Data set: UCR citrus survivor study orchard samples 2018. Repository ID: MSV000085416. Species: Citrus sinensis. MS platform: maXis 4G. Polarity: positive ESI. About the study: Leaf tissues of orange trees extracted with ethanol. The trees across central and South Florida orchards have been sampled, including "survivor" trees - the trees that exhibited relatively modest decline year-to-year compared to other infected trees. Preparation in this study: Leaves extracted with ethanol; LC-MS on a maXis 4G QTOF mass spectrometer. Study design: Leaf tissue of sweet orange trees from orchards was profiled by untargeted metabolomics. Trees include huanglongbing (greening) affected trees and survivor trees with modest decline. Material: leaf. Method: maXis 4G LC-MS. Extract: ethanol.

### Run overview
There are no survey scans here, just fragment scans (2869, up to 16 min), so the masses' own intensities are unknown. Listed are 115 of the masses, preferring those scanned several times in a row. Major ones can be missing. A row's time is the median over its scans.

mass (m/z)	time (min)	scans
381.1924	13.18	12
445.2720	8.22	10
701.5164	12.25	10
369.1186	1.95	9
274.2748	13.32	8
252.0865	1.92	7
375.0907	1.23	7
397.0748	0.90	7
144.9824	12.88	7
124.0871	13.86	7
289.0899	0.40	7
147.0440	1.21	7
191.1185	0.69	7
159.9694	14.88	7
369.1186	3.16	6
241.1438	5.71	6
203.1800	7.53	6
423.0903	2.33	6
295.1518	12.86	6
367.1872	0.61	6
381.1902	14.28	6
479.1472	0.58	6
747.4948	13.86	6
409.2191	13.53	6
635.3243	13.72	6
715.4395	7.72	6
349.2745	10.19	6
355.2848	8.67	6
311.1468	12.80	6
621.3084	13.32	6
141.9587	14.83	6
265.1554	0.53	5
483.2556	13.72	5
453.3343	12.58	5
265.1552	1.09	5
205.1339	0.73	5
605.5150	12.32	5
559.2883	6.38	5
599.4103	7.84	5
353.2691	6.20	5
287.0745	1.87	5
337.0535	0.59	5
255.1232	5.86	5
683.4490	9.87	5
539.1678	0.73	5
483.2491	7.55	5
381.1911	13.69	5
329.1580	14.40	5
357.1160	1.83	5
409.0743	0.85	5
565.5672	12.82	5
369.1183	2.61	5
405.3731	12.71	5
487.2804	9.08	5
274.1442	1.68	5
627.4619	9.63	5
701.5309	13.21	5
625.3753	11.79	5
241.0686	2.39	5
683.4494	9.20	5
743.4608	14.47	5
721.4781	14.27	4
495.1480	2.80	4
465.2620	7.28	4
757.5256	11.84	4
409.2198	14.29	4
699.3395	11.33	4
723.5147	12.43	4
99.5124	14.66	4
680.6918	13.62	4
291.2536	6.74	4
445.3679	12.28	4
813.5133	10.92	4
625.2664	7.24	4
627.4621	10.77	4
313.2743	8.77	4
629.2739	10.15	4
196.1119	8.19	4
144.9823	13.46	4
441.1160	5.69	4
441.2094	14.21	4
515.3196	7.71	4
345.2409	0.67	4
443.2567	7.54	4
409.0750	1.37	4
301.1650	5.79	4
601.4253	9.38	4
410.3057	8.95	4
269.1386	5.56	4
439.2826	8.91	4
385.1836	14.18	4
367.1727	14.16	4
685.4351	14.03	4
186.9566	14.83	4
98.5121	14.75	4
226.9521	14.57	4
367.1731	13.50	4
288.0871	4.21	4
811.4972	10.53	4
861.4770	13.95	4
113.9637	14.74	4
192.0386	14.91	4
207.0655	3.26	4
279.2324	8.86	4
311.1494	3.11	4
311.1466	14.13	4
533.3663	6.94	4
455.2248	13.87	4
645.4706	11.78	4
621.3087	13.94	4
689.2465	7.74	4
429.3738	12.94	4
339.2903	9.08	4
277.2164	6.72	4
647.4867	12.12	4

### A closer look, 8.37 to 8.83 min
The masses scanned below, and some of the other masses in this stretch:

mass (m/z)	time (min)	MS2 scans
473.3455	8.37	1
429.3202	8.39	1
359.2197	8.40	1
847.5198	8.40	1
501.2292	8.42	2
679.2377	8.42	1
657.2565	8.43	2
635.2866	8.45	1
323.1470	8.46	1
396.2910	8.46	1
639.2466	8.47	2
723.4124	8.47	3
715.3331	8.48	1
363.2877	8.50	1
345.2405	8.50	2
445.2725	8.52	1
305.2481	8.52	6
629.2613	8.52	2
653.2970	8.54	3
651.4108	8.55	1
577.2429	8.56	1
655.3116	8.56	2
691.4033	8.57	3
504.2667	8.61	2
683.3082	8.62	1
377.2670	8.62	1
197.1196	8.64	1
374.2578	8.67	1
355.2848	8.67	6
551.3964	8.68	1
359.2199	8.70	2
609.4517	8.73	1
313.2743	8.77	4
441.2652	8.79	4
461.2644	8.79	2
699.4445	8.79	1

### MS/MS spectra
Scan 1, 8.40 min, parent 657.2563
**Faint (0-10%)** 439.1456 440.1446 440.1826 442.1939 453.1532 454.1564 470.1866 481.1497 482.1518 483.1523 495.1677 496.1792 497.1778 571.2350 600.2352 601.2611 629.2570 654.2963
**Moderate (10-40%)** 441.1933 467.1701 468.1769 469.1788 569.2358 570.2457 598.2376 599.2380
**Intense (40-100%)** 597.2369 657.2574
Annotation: Tentative composition C35H37N4O9+. A better scan would help confirm this.

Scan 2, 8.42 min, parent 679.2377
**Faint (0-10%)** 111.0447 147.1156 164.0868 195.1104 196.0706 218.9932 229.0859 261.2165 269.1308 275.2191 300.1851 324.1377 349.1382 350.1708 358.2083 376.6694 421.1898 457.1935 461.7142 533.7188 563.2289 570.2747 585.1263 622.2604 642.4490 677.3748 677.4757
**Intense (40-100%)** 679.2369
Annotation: Tentative composition C35H36N4NaO9+. Another ion of the same compound would help confirm this.

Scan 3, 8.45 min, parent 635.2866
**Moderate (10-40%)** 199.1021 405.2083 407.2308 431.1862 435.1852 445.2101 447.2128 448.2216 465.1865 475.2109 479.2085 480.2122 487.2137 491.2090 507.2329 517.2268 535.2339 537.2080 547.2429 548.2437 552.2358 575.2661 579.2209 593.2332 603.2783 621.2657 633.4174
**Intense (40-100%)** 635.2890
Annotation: Tentative composition C37H39N4O6+. Another ion of the same compound would help confirm this. Confidence 0.58.
Peak assignments:
- 405.2083 C27H25N4+
- 445.2101 C22H29N4O6+
- 447.2128 C35H27+
- 465.1865 C34H25O2+
- 475.2109 C29H31O6+
- 479.2085 C29H27N4O3+
- 480.2122 C26H30N3O6+
- 491.2090 C30H27N4O3+
- 507.2329 C35H29N3O+•
- 517.2268 C34H31NO4+•
- 535.2339 C32H31N4O4+
- 548.2437 C35H34NO5+
- 552.2358 C32H32N4O5+•
- 575.2661 C35H35N4O4+
- 635.2890 C37H39N4O6+ (precursor)

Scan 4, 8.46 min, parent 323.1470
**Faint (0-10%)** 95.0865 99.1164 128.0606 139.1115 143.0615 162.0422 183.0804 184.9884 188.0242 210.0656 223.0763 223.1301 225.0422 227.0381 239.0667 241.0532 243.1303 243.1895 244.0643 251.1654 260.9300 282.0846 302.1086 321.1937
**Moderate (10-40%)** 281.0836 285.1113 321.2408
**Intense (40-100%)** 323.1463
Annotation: Precursor loses SO3 to 243.1895. By mass alone: 139.1115 C9H15O+, 99.1164 C7H15+.

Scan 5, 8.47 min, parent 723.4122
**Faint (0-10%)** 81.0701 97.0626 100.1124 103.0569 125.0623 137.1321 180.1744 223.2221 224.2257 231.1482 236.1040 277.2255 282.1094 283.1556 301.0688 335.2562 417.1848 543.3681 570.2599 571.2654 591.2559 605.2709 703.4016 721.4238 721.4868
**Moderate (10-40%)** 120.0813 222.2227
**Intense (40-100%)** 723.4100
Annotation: By mass alone: 137.1321 C10H17+, 120.0813 C8H10N+, 100.1124 C6H14N+, 81.0701 C6H9+. Commonly read as 120.0813 (phenylalanine immonium), though other structures fit.

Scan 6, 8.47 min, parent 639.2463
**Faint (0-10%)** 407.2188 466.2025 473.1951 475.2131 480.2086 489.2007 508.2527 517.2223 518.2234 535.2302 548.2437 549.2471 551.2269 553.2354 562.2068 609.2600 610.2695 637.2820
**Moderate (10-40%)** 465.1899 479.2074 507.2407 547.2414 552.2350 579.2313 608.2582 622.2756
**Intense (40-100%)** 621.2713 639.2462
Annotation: The ion is C35H35N4O8+. A better scan would help confirm this.

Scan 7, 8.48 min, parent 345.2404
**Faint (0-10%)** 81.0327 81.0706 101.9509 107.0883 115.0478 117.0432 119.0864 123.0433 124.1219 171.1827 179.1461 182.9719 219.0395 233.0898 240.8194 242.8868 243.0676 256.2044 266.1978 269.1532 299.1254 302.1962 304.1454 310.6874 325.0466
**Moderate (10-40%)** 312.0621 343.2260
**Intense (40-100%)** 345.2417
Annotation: Tentative composition C20H34NaO3+. A better scan would help confirm this.

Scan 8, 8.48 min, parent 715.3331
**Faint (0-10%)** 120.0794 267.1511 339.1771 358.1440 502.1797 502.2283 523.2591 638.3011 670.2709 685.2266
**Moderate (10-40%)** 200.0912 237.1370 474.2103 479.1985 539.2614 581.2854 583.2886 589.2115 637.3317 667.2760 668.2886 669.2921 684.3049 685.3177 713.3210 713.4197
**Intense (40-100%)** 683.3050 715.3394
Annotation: Precursor loses CH4O to 683.3050, C2H6O to 669.2921, C5H8O4 to 583.2886.

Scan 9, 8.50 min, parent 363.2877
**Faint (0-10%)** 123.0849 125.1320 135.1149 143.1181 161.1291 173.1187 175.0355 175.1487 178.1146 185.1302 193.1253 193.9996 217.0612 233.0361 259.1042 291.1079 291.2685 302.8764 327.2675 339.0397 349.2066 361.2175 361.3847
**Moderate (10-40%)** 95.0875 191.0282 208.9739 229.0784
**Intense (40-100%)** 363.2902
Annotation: Precursor loses 2 H2O to 327.2675. By mass alone: 161.1291 C7H17N2O2+, 143.1181 C7H15N2O+, 125.1320 C9H17+.

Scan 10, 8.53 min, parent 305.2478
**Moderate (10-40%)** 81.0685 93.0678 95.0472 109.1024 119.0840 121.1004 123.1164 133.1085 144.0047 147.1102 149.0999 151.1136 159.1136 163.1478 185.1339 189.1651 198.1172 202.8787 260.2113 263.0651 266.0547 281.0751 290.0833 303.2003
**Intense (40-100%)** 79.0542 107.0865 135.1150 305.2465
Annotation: The ion is C20H33O2+. Much of the strong signal is not assigned to this ion.

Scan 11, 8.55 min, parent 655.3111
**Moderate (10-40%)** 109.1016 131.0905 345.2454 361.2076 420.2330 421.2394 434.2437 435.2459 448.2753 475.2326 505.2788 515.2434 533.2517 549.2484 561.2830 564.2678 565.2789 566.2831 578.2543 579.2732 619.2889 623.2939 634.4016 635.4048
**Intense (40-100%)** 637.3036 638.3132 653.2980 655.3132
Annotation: Tentative composition C37H43N4O7+. A better scan would help confirm this. Confidence 0.69.
Peak assignments:
- 109.1016 C8H13+
- 345.2454 C25H31N+•
- 361.2076 C15H29N4O6+
- 420.2330 C30H30NO+
- 421.2394 C28H29N4+
- 434.2437 C26H32N3O3+
- 448.2753 C31H34N3+
- 475.2326 C27H31N4O4+
- 515.2434 C32H35O6+
- 549.2484 C33H33N4O4+
- 565.2789 C31H39N3O7+•
- 578.2543 C36H36NO6+
- 637.3036 C37H41N4O6+
- 655.3132 C37H43N4O7+ (precursor)

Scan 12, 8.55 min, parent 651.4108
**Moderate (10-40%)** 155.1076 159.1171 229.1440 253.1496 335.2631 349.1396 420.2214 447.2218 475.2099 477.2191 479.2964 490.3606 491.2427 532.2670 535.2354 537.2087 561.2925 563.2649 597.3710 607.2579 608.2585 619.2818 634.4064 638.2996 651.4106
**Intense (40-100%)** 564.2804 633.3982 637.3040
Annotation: Likely formula C36H58O10 ([M+H]+, ion C36H59O10+). Much of the strong signal is not assigned to this ion.

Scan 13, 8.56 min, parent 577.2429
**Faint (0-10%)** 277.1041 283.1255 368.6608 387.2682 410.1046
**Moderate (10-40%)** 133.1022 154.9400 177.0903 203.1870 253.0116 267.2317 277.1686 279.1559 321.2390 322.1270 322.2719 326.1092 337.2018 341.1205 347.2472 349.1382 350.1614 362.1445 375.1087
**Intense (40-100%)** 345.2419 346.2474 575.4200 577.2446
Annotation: Tentative composition C31H38NaO9+. A better scan would help confirm this.

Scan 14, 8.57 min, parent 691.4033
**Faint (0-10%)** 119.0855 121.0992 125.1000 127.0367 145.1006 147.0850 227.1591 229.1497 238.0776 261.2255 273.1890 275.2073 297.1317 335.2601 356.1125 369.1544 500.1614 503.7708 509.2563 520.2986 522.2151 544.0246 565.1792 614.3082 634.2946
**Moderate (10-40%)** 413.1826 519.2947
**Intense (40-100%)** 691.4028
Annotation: Tentative composition C36H60NaO11+.

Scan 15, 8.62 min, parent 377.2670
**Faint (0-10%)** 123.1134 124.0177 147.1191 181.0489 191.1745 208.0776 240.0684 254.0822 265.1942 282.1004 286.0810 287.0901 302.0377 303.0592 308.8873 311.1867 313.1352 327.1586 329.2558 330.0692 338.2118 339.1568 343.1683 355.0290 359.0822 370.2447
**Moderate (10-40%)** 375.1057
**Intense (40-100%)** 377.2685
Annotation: The ion is C21H38NaO4+. Another ion of the same compound would help confirm this.

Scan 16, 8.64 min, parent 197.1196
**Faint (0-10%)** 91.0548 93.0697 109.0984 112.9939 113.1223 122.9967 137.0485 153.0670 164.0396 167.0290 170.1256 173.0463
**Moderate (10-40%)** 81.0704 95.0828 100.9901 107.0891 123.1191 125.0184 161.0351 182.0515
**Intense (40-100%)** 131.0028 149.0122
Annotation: Precursor loses C2H2O3 to 123.1191. By mass alone: 91.0548 C7H7+, 81.0704 C6H9+.

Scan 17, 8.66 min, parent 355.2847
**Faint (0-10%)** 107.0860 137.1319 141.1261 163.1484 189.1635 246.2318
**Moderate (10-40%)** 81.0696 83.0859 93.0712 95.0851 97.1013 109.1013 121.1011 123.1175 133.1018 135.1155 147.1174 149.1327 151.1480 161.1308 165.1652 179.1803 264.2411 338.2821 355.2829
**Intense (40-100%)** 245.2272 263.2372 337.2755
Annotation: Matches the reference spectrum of MG 18:2: C21H38O4, ion [M+H]+. Double-bond position and branching are not determined. Class: monoacylglycerol.
Peak assignments:
- 81.0696 C6H9+
- 83.0859 C6H11+
- 95.0851 C7H11+
- 97.1013 C7H13+
- 107.0860 C8H11+
- 109.1013 C8H13+
- 121.1011 C9H13+
- 123.1175 C9H15+
- 133.1018 C10H13+
- 137.1319 C10H17+
- 147.1174 C11H15+
- 149.1327 C11H17+
- 151.1480 C11H19+
- 163.1484 C12H19+
- 179.1803 C13H23+
- 189.1635 C14H21+
- 245.2272 C18H29+
- 263.2372 C18H31O+
- 355.2829 C21H39O4+ (precursor)

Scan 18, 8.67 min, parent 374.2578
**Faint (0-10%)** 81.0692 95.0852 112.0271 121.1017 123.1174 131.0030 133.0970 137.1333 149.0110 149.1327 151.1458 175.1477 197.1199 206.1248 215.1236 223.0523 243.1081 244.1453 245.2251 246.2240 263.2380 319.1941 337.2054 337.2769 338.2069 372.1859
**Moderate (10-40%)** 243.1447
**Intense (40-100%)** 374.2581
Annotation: By mass alone: 149.1327 C11H17+, 133.0970 C5H13N2O2+, 123.1174 C9H15+, 121.1017 C9H13+, 95.0852 C7H11+.

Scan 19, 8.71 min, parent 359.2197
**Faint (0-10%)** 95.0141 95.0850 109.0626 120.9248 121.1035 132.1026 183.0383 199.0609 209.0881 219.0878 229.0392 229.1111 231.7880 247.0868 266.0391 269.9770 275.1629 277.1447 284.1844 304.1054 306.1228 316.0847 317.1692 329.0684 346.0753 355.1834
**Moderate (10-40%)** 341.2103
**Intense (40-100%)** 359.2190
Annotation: Likely formula C20H32O4 ([M+Na]+, ion C20H32NaO4+).

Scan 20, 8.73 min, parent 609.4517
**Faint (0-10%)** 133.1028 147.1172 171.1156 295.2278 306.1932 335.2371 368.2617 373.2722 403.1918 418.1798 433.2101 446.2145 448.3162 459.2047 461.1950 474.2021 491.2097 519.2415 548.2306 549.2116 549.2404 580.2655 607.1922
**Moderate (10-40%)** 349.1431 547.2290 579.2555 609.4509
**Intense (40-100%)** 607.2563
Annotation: Tentative composition C39H61O5+. A better scan would help confirm this. Much of the strong signal is not assigned to this ion.

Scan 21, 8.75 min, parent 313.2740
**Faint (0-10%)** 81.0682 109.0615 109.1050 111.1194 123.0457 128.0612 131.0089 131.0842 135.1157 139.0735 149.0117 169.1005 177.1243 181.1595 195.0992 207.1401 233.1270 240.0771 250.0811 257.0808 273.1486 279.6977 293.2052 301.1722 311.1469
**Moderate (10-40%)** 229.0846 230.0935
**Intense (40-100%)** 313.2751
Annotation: Tentative composition C19H37O3+. A better scan would help confirm this.

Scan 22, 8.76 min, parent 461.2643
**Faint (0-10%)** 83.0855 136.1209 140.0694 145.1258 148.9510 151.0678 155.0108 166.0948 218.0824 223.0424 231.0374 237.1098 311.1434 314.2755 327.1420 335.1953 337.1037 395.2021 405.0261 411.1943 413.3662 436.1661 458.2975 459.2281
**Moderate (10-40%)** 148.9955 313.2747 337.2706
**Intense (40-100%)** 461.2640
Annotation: Tentative composition C21H43NaO7P+.

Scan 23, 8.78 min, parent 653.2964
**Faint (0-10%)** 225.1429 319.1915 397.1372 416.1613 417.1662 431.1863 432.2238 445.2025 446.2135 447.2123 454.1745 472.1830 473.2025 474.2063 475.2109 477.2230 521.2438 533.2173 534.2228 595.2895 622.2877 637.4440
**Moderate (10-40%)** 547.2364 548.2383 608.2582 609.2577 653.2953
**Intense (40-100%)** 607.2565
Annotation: Likely formula C37H40N4O7 ([M+H]+, ion C37H41N4O7+). Confidence 0.95.
Peak assignments:
- 446.2135 C31H28NO2+
- 474.2063 C32H28NO3+
- 475.2109 C29H31O6+
- 548.2383 C30H34N3O7+
- 607.2565 C35H35N4O6+
- 609.2577 C36H37N2O7+
- 653.2953 C37H41N4O7+ (precursor)

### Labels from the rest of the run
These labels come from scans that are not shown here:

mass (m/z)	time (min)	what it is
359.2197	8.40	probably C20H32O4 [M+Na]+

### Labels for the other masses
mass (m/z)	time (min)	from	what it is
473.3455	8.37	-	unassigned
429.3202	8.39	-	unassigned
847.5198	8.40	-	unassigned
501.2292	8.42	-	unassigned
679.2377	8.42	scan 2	tentatively C35H36N4NaO9+
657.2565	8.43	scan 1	tentatively C35H37N4O9+
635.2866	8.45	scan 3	tentatively C37H39N4O6+
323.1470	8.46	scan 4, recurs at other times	unassigned (perhaps background, or a peak's tail)
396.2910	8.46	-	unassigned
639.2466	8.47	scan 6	probably C35H35N4O8+
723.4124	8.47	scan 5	unassigned
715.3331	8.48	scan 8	unassigned
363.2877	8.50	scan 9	unassigned
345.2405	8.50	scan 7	tentatively C20H34NaO3+
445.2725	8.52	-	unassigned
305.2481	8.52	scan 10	probably C20H33O2+ (the spectrum may be mixed)
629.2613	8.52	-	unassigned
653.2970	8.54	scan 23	probably C37H40N4O7 [M+H]+
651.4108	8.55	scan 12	probably C36H58O10 [M+H]+ (the spectrum may be mixed)
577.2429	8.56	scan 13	tentatively C31H38NaO9+
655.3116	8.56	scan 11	tentatively C37H43N4O7+
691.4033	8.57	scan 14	tentatively C36H60NaO11+
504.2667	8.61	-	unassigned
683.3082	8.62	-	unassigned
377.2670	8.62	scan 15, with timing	probably [M+Na]+ of the molecule that gives 355.2848 (putatively MG 18:2)
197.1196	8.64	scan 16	unassigned
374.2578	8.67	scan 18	unassigned
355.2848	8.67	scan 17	putatively MG 18:2, C21H38O4 [M+H]+
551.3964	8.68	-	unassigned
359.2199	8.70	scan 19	probably C20H32O4 [M+Na]+
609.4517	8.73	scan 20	tentatively C39H61O5+ (the spectrum may be mixed)
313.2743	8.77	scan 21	tentatively C19H37O3+
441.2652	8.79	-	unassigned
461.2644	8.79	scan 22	tentatively C21H43NaO7P+
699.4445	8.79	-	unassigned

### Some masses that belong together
- At 8.67 min, 2 masses probably come from one molecule, putatively MG 18:2 (C21H38O4): 355.2848 [M+H]+ and 377.2670 [M+Na]+.